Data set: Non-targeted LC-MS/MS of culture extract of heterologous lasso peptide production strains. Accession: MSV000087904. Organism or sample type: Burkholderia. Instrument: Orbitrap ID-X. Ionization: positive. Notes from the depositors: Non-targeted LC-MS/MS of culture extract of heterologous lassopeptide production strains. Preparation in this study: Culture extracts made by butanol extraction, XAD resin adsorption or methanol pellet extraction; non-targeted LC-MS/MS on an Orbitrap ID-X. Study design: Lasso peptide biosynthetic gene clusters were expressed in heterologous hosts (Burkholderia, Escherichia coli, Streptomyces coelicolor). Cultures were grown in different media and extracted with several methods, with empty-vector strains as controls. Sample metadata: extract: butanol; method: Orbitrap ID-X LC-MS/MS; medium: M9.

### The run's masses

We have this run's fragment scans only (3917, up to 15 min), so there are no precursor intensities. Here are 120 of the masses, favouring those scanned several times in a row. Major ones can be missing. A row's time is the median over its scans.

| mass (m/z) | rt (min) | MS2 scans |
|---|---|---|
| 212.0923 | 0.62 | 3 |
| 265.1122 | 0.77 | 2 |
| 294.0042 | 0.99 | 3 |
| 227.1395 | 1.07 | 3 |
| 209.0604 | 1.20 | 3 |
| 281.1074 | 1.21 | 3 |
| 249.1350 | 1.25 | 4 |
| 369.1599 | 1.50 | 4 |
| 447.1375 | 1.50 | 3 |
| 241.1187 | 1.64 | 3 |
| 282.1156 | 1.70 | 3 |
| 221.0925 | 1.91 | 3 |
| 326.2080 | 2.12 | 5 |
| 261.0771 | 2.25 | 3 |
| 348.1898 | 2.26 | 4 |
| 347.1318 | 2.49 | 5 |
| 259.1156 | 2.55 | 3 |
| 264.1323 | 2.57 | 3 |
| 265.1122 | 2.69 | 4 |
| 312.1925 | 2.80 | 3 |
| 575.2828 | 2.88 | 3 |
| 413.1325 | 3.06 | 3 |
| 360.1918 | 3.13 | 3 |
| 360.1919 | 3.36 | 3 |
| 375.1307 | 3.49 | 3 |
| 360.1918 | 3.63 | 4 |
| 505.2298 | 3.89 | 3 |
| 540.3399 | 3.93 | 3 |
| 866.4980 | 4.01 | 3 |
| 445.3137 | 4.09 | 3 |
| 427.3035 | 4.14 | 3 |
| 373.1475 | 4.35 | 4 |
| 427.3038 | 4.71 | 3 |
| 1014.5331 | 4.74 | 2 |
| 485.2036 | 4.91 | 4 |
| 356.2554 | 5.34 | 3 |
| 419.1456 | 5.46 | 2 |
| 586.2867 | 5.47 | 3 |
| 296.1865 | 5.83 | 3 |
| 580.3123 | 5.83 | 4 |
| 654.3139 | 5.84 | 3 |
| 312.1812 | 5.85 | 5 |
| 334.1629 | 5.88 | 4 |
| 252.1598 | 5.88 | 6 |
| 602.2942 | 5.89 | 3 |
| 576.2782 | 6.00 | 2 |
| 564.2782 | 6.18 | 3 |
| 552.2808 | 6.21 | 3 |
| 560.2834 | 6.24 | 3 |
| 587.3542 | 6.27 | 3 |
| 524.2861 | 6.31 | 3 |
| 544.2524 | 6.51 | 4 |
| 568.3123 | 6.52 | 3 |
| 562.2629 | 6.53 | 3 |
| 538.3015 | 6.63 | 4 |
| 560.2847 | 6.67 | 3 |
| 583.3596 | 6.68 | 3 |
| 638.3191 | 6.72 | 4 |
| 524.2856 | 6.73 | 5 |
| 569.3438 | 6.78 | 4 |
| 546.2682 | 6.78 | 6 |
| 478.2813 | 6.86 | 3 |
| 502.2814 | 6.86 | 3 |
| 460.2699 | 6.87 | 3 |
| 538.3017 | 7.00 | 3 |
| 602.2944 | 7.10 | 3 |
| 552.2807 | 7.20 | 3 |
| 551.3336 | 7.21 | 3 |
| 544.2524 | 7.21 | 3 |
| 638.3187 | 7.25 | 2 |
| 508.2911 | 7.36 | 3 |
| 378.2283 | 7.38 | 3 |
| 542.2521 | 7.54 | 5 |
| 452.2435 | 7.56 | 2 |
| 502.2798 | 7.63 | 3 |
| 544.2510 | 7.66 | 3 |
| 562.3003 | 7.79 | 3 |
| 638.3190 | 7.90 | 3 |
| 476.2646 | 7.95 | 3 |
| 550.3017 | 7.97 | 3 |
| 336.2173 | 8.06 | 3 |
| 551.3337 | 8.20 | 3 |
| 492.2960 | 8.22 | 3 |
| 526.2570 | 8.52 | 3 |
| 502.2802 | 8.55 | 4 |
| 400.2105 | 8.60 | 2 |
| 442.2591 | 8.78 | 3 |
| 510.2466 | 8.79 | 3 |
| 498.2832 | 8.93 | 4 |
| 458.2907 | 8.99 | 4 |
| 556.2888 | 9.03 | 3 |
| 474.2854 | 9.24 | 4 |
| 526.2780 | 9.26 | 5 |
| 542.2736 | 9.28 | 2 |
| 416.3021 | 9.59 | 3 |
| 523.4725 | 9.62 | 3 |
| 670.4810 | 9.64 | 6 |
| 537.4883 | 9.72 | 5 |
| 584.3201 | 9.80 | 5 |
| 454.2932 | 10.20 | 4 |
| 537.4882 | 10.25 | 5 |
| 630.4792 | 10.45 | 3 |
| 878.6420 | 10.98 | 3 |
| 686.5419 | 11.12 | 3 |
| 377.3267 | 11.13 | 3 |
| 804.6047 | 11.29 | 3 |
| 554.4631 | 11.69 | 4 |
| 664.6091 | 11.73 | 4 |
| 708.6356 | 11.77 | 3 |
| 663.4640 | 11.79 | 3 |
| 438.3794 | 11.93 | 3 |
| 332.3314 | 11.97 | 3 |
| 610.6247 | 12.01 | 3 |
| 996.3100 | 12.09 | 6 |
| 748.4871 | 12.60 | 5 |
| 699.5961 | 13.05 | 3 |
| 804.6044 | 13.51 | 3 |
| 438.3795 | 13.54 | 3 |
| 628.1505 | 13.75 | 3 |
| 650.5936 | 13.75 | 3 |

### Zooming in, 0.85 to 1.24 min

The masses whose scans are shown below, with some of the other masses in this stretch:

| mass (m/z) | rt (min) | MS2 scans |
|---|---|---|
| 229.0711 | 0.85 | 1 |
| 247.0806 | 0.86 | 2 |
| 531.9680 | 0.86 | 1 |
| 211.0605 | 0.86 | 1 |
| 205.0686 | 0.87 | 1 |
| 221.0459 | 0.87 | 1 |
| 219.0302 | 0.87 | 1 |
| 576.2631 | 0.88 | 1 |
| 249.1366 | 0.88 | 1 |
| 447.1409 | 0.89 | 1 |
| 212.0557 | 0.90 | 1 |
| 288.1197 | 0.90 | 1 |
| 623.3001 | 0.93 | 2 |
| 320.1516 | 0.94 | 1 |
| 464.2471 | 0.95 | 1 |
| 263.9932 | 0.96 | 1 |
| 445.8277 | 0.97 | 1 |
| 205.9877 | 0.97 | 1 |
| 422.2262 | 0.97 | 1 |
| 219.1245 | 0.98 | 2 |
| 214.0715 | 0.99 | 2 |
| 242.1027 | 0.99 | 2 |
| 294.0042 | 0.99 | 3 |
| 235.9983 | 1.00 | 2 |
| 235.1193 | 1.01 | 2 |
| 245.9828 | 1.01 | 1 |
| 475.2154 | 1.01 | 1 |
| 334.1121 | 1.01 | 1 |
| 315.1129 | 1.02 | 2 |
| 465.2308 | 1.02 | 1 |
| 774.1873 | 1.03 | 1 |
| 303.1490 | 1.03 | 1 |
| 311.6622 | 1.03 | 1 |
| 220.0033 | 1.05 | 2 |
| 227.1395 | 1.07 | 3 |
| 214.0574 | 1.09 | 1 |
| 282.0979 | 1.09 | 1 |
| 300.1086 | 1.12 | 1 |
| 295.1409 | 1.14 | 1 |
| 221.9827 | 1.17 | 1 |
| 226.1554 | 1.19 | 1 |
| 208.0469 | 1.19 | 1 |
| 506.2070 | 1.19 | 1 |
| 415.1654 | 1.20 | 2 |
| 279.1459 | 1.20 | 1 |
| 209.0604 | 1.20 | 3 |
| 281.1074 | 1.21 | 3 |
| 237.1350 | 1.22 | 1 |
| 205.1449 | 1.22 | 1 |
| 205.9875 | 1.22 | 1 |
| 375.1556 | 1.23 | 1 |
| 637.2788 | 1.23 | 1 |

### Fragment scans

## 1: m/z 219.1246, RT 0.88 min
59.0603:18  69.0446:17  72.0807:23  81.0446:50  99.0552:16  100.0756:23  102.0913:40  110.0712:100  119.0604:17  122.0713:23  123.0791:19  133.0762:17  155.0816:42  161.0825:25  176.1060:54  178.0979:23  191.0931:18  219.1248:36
Best ion formula, uncertain: C11H15N4O+.
Peaks: m/z 219.1248 C11H15N4O+ (precursor); m/z 191.0931 C9H11N4O+; m/z 178.0979 C9H12N3O+; m/z 161.0825 C8H9N4+; m/z 133.0762 C8H9N2+; m/z 123.0791 C6H9N3+•; m/z 122.0713 C6H8N3+; m/z 119.0604 C7H7N2+; m/z 110.0712 C5H8N3+; m/z 102.0913 C5H12NO+; m/z 100.0756 C5H10NO+; m/z 99.0552 C4H7N2O+; m/z 81.0446 C4H5N2+; m/z 72.0807 C4H10N+; m/z 69.0446 C3H5N2+; m/z 59.0603 C2H7N2+

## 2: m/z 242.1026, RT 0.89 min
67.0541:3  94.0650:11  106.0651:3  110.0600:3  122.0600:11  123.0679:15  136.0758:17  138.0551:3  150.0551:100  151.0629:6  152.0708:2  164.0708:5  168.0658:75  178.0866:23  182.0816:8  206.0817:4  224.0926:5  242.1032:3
C11H16NO5+; most likely C11H15NO5 as [M+H]+. No structure assigned. Class: Pyridines and derivatives.
Peaks: m/z 242.1032 C11H16NO5+ (precursor); m/z 224.0926 C11H14NO4+; m/z 182.0816 C9H12NO3+; m/z 178.0866 C10H12NO2+; m/z 168.0658 C8H10NO3+; m/z 164.0708 C9H10NO2+; m/z 150.0551 C8H8NO2+; m/z 136.0758 C8H10NO+; m/z 123.0679 C7H9NO+•; m/z 122.0600 C7H8NO+; m/z 94.0650 C6H8N+

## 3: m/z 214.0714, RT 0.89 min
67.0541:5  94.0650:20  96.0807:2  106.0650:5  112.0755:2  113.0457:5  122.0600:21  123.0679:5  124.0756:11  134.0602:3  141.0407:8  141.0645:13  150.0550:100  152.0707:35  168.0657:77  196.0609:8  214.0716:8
C9H12NO5+; most likely C9H11NO5 as [M+H]+. No structure assigned.
Possible structures for C9H11NO5 [M+H]+ (probability): 0.09 Cc1ncc(CO)c(C(O)C(=O)O)c1O; 0.08 2-[3-hydroxy-4,5-bis(hydroxymethyl)-2-pyridinyl]acetic acid, O=C(O)Cc1ncc(CO)c(CO)c1O; 0.83 other
Peaks: m/z 214.0716 C9H12NO5+ (precursor); m/z 196.0609 C9H10NO4+; m/z 168.0657 C8H10NO3+; m/z 152.0707 C8H10NO2+; m/z 150.0550 C8H8NO2+; m/z 124.0756 C7H10NO+; m/z 122.0600 C7H8NO+; m/z 106.0650 C7H8N+; m/z 94.0650 C6H8N+; m/z 67.0541 C5H7+

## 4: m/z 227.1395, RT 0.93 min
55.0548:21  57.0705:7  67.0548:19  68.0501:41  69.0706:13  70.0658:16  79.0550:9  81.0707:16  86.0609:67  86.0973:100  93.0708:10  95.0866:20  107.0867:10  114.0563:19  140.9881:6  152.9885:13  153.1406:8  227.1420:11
Tentatively cyclo(L-Leu-L-4-Hyp), CC(C)CC1NC(=O)C2CC(O)CN2C1=O or a related isomer (C11H18N2O3, [M+H]+). This scan alone may not settle the call.
Possible structures for C11H18N2O3 [M+H]+ (probability): 0.38 cyclo(L-Leu-L-4-Hyp), CC(C)CC1NC(=O)C2CC(O)CN2C1=O; 0.23 CC(C)CC1NC(=O)C2C(O)CCN2C1=O; 0.04 CCC(C)C1NC(=O)C2C(O)CCN2C1=O; 0.03 CCC(C)C1NC(=O)C2CCC(O)N2C1=O; 0.03 CC(C)CC1N=C(O)C2CCC(O)N2C1=O; 0.29 other
Peaks: m/z 93.0708 C7H9+; m/z 86.0973 C5H12N+; m/z 86.0609 C4H8NO+; m/z 81.0707 C6H9+; m/z 79.0550 C6H7+; m/z 70.0658 C4H8N+; m/z 69.0706 C5H9+; m/z 68.0501 C4H6N+; m/z 67.0548 C5H7+; m/z 57.0705 C4H9+; m/z 55.0548 C4H7+

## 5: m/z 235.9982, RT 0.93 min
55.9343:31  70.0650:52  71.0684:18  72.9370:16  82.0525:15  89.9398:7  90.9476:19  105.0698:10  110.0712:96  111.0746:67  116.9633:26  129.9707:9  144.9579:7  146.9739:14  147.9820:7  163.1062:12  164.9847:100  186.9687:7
Reads as iron adduct ion (FeC6H12O6+).

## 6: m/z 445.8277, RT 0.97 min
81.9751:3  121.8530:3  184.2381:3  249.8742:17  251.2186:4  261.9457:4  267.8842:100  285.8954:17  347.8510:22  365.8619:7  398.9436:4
Likely inorganic or metal-containing ion.

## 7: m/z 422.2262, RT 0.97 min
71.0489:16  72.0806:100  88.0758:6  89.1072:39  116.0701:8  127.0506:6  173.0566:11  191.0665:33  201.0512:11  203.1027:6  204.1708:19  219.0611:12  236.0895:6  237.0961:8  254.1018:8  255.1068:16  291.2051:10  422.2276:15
C16H32N5O8+; most likely C16H31N5O8 as [M+H]+. No structure assigned.
Peaks: m/z 422.2276 C16H32N5O8+ (precursor); m/z 255.1068 C9H19O8+; m/z 237.0961 C9H17O7+; m/z 219.0611 C7H11N2O6+; m/z 204.1708 C9H22N3O2+; m/z 203.1027 C8H15N2O4+; m/z 201.0512 C7H9N2O5+; m/z 191.0665 C6H11N2O5+; m/z 173.0566 C6H9N2O4+; m/z 127.0506 C5H7N2O2+; m/z 116.0701 C5H10NO2+; m/z 89.1072 C4H13N2+; m/z 88.0758 C4H10NO+; m/z 72.0806 C4H10N+; m/z 71.0489 C4H7O+

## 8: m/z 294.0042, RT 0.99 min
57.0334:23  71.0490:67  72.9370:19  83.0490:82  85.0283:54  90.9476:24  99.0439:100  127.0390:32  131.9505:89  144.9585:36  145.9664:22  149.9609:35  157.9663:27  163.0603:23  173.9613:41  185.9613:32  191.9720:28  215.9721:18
Likely inorganic or metal-containing ion.

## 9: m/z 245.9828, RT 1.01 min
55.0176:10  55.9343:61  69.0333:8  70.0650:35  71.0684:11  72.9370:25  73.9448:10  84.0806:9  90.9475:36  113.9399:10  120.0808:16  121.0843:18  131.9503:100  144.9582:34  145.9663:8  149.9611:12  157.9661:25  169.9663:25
Likely inorganic or metal-containing ion.

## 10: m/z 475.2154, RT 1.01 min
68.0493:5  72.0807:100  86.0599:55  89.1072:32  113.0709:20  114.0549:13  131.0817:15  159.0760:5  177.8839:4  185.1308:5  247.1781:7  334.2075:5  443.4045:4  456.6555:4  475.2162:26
Best ion formula, uncertain: C18H31N6O9+.
Peaks: m/z 475.2162 C18H31N6O9+ (precursor); m/z 334.2075 C13H28N5O5+; m/z 159.0760 C6H11N2O3+; m/z 131.0817 C5H11N2O2+; m/z 114.0549 C5H8NO2+; m/z 113.0709 C5H9N2O+; m/z 89.1072 C4H13N2+; m/z 86.0599 C4H8NO+; m/z 72.0807 C4H10N+; m/z 68.0493 C4H6N+

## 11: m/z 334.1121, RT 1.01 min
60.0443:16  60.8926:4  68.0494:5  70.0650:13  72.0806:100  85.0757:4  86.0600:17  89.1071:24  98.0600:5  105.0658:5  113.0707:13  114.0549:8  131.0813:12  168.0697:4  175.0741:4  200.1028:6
Best ion formula, uncertain: C12H17N5NaO5+. Another ion of the same compound would help confirm this.
Peaks: m/z 200.1028 C8H14N3O3+; m/z 131.0813 C5H11N2O2+; m/z 114.0549 C5H8NO2+; m/z 113.0707 C5H9N2O+; m/z 105.0658 C3H9N2O2+; m/z 98.0600 C5H8NO+; m/z 89.1071 C4H13N2+; m/z 86.0600 C4H8NO+; m/z 85.0757 C4H9N2+; m/z 72.0806 C4H10N+; m/z 70.0650 C4H8N+; m/z 68.0494 C4H6N+; m/z 60.0443 C2H6NO+

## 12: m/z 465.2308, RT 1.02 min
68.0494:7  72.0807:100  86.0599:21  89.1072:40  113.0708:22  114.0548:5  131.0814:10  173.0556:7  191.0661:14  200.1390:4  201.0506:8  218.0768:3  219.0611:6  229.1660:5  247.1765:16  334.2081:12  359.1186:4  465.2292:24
C17H33N6O9+; most likely C17H32N6O9 as [M+H]+. No structure assigned.
Possible structures for C17H32N6O9 [M+H]+ (probability): 0.17 NCCCCNC(=O)C(CCCN(O)C=O)NC(=O)C(CO)NC(=O)C(N)C(O)C(=O)O (in silico); 0.83 other
Peaks: m/z 465.2292 C17H33N6O9+ (precursor); m/z 334.2081 C13H28N5O5+; m/z 247.1765 C10H23N4O3+; m/z 229.1660 C10H21N4O2+; m/z 219.0611 C7H11N2O6+; m/z 201.0506 C7H9N2O5+; m/z 200.1390 C9H18N3O2+; m/z 191.0661 C6H11N2O5+; m/z 173.0556 C6H9N2O4+; m/z 131.0814 C5H11N2O2+; m/z 114.0548 C5H8NO2+; m/z 113.0708 C5H9N2O+; m/z 89.1072 C4H13N2+; m/z 86.0599 C4H8NO+; m/z 72.0807 C4H10N+; m/z 68.0494 C4H6N+

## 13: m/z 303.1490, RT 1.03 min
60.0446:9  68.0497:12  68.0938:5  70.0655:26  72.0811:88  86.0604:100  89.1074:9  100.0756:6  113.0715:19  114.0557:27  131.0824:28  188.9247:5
Best ion formula, uncertain: C12H23N4O3S+.
Peaks: m/z 131.0824 C5H11N2O2+; m/z 114.0557 C5H8NO2+; m/z 113.0715 C5H9N2O+; m/z 100.0756 C5H10NO+; m/z 89.1074 C4H13N2+; m/z 86.0604 C4H8NO+; m/z 72.0811 C4H10N+; m/z 70.0655 C4H8N+; m/z 68.0497 C4H6N+; m/z 60.0446 C2H6NO+

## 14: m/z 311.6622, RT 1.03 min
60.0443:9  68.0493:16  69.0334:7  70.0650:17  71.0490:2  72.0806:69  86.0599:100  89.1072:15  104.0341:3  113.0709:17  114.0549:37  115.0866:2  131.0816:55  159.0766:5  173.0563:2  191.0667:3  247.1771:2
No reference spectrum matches. No confident formula. By mass alone: 89.1072 C4H13N2+, 86.0599 C4H8NO+, 72.0806 C4H10N+, 70.0650 C4H8N+, 69.0334 C4H5O+, 68.0493 C4H6N+, 60.0443 C2H6NO+.

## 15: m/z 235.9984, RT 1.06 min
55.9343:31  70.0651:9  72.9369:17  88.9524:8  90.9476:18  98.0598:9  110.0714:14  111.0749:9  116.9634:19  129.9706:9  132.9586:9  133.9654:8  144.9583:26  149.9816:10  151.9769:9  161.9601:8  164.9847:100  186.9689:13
Likely inorganic or metal-containing ion.

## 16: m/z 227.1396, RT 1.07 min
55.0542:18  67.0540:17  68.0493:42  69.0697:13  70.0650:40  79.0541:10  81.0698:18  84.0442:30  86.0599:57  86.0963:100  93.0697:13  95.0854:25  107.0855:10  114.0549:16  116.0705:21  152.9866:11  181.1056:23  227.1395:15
C11H19N2O3+; most likely C11H18N2O3 as [M+H]+. No structure assigned.
Peaks: m/z 227.1395 C11H19N2O3+ (precursor); m/z 116.0705 C5H10NO2+; m/z 114.0549 C5H8NO2+; m/z 107.0855 C8H11+; m/z 95.0854 C7H11+; m/z 93.0697 C7H9+; m/z 86.0963 C5H12N+; m/z 86.0599 C4H8NO+; m/z 84.0442 C4H6NO+; m/z 81.0698 C6H9+; m/z 79.0541 C6H7+; m/z 70.0650 C4H8N+; m/z 69.0697 C5H9+; m/z 68.0493 C4H6N+; m/z 67.0540 C5H7+; m/z 55.0542 C4H7+

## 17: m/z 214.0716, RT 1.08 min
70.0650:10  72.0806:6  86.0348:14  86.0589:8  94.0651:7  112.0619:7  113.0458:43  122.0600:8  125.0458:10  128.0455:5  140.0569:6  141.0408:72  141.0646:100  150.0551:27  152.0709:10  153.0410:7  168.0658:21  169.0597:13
C9H12NO5+; most likely C9H11NO5 as [M+H]+. No structure assigned.

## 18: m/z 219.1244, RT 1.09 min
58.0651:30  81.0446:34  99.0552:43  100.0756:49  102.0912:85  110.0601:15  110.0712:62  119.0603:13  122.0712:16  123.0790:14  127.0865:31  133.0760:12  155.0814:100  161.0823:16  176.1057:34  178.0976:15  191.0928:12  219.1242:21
Best ion formula, uncertain: C11H15N4O+.
Peaks: m/z 219.1242 C11H15N4O+ (precursor); m/z 191.0928 C9H11N4O+; m/z 178.0976 C9H12N3O+; m/z 176.1057 C9H12N4+•; m/z 161.0823 C8H9N4+; m/z 133.0760 C8H9N2+; m/z 127.0865 C6H11N2O+; m/z 123.0790 C6H9N3+•; m/z 122.0712 C6H8N3+; m/z 119.0603 C7H7N2+; m/z 110.0712 C5H8N3+; m/z 110.0601 C6H8NO+; m/z 102.0912 C5H12NO+; m/z 100.0756 C5H10NO+; m/z 99.0552 C4H7N2O+; m/z 81.0446 C4H5N2+; m/z 58.0651 C3H8N+

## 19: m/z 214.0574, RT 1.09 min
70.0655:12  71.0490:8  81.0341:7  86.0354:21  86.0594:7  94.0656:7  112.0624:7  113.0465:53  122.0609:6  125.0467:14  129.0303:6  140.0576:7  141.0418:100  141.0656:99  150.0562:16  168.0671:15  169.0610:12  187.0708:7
C6H8N5O4+; most likely C6H7N5O4 as [M+H]+. No structure assigned.

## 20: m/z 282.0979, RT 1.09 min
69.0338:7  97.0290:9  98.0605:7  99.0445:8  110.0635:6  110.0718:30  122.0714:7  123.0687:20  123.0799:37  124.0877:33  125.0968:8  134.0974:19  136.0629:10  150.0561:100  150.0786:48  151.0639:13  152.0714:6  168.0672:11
Best ion formula, uncertain: C13H16NO6+. Another ion of the same compound would help confirm this.

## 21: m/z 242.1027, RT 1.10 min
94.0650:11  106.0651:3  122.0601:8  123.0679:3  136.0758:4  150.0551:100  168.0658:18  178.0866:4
C11H16NO5+; most likely C11H15NO5 as [M+H]+. No structure assigned.
Peaks: m/z 168.0658 C8H10NO3+; m/z 150.0551 C8H8NO2+; m/z 122.0601 C7H8NO+; m/z 94.0650 C6H8N+

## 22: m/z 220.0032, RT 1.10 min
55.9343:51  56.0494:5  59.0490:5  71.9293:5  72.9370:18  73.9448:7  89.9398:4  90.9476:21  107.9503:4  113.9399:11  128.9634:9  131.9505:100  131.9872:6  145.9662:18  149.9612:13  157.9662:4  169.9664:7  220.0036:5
Likely inorganic or metal-containing ion.

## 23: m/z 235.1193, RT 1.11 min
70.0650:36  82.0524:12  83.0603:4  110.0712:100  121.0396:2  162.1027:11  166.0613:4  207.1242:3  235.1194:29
[M+H]+, C11H14N4O2, O=C1NC(Cc2cnc[nH]2)C(=O)N2CCCC12, Cyclo(his-pro) [level 2].
Peaks: m/z 235.1194 C11H15N4O2+ (precursor); m/z 207.1242 C10H15N4O+; m/z 166.0613 C7H8N3O2+; m/z 162.1027 C9H12N3+; m/z 121.0396 C6H5N2O+; m/z 110.0712 C5H8N3+; m/z 83.0603 C4H7N2+; m/z 70.0650 C4H8N+

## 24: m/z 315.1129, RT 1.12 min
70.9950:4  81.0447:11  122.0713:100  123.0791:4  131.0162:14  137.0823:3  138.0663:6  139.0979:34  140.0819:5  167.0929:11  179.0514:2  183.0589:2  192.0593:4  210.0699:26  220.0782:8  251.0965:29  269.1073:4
Best ion formula, uncertain: C12H19N4O4S+.
Possible structures for C12H18N4O4S [M+H]+ (probability): 0.12 CC(=C(CCO)S(=O)O)N(C=O)Cc1cnc(C)nc1N; 0.88 other
Peaks: m/z 269.1073 C11H17N4O2S+; m/z 251.0965 C11H15N4OS+; m/z 210.0699 C9H12N3OS+; m/z 192.0593 C9H10N3S+; m/z 167.0929 C7H11N4O+; m/z 140.0819 C6H10N3O+; m/z 139.0979 C6H11N4+; m/z 138.0663 C6H8N3O+; m/z 131.0162 C5H7O2S+; m/z 122.0713 C6H8N3+; m/z 81.0447 C4H5N2+

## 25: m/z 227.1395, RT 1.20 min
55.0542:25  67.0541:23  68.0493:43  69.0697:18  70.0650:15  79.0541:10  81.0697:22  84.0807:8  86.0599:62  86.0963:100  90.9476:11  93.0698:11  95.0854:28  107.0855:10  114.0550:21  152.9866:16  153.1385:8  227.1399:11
C11H19N2O3+; most likely C11H18N2O3 as [M+H]+. No structure assigned. Class: Carboxylic acids and derivatives.
Possible structures for C11H18N2O3 [M+H]+ (probability): 0.07 cyclo(L-Leu-L-4-Hyp), CC(C)CC1NC(=O)C2CC(O)CN2C1=O; 0.06 CC(C)CC1NC(=O)C2C(O)CCN2C1=O; 0.05 CCC(C)C1NC(=O)C2CC(O)CN2C1=O; 0.05 CCC(C)C1NC(=O)C2C(O)CCN2C1=O; 0.77 other
Peaks: m/z 227.1399 C11H19N2O3+ (precursor); m/z 153.1385 C9H17N2+; m/z 114.0550 C5H8NO2+; m/z 107.0855 C8H11+; m/z 95.0854 C7H11+; m/z 93.0698 C7H9+; m/z 86.0963 C5H12N+; m/z 86.0599 C4H8NO+; m/z 84.0807 C5H10N+; m/z 81.0697 C6H9+; m/z 79.0541 C6H7+; m/z 70.0650 C4H8N+; m/z 69.0697 C5H9+; m/z 68.0493 C4H6N+; m/z 67.0541 C5H7+; m/z 55.0542 C4H7+

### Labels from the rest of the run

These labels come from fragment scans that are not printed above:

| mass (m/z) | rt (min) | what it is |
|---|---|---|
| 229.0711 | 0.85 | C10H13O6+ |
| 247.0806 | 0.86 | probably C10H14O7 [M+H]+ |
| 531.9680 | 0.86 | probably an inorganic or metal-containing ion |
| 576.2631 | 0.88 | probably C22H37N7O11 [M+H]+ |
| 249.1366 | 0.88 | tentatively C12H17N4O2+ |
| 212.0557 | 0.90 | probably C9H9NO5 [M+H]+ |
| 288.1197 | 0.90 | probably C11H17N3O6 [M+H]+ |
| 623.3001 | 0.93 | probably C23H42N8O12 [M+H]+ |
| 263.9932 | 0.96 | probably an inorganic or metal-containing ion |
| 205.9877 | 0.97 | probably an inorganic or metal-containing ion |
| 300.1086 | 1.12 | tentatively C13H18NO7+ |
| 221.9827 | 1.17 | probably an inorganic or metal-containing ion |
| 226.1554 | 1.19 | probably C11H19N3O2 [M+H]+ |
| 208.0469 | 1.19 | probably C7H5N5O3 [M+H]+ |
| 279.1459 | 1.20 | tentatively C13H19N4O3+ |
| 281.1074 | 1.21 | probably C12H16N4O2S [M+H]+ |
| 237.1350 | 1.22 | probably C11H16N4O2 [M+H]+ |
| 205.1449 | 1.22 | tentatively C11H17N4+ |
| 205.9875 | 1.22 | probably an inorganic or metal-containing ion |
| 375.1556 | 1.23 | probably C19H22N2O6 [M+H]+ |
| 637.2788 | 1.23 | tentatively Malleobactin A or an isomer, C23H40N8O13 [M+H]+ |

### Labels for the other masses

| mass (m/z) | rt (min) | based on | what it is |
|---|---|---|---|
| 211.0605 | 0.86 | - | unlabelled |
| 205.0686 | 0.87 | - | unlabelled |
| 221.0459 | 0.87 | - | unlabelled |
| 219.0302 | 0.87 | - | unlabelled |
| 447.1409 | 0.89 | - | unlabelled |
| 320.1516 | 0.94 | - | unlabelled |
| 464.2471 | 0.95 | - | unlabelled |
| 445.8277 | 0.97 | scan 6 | probably an inorganic or metal-containing ion |
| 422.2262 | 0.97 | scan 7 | probably C16H31N5O8 [M+H]+ |
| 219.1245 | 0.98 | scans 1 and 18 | tentatively C11H15N4O+ |
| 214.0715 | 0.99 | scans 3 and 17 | probably C9H11NO5 [M+H]+ |
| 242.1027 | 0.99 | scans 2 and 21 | probably C11H15NO5 [M+H]+ |
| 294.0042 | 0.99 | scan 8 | probably an inorganic or metal-containing ion |
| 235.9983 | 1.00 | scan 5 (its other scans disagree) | probably an iron adduct ion |
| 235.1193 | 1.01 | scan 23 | putatively Cyclo(his-pro), C11H14N4O2 [M+H]+ |
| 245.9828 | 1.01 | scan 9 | probably an inorganic or metal-containing ion |
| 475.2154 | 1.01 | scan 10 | tentatively C18H31N6O9+ |
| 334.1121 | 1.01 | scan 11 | tentatively C12H17N5NaO5+ |
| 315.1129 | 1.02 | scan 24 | tentatively C12H19N4O4S+ |
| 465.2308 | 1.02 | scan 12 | probably C17H32N6O9 [M+H]+ |
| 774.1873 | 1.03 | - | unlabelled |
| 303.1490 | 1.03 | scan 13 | tentatively C12H23N4O3S+ |
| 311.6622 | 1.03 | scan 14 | unlabelled |
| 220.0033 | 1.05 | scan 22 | probably an inorganic or metal-containing ion |
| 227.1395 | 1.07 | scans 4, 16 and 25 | tentatively cyclo(L-Leu-L-4-Hyp) or an isomer, C11H18N2O3 [M+H]+ |
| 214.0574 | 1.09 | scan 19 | probably C6H7N5O4 [M+H]+ |
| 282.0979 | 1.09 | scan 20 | tentatively C13H16NO6+ |
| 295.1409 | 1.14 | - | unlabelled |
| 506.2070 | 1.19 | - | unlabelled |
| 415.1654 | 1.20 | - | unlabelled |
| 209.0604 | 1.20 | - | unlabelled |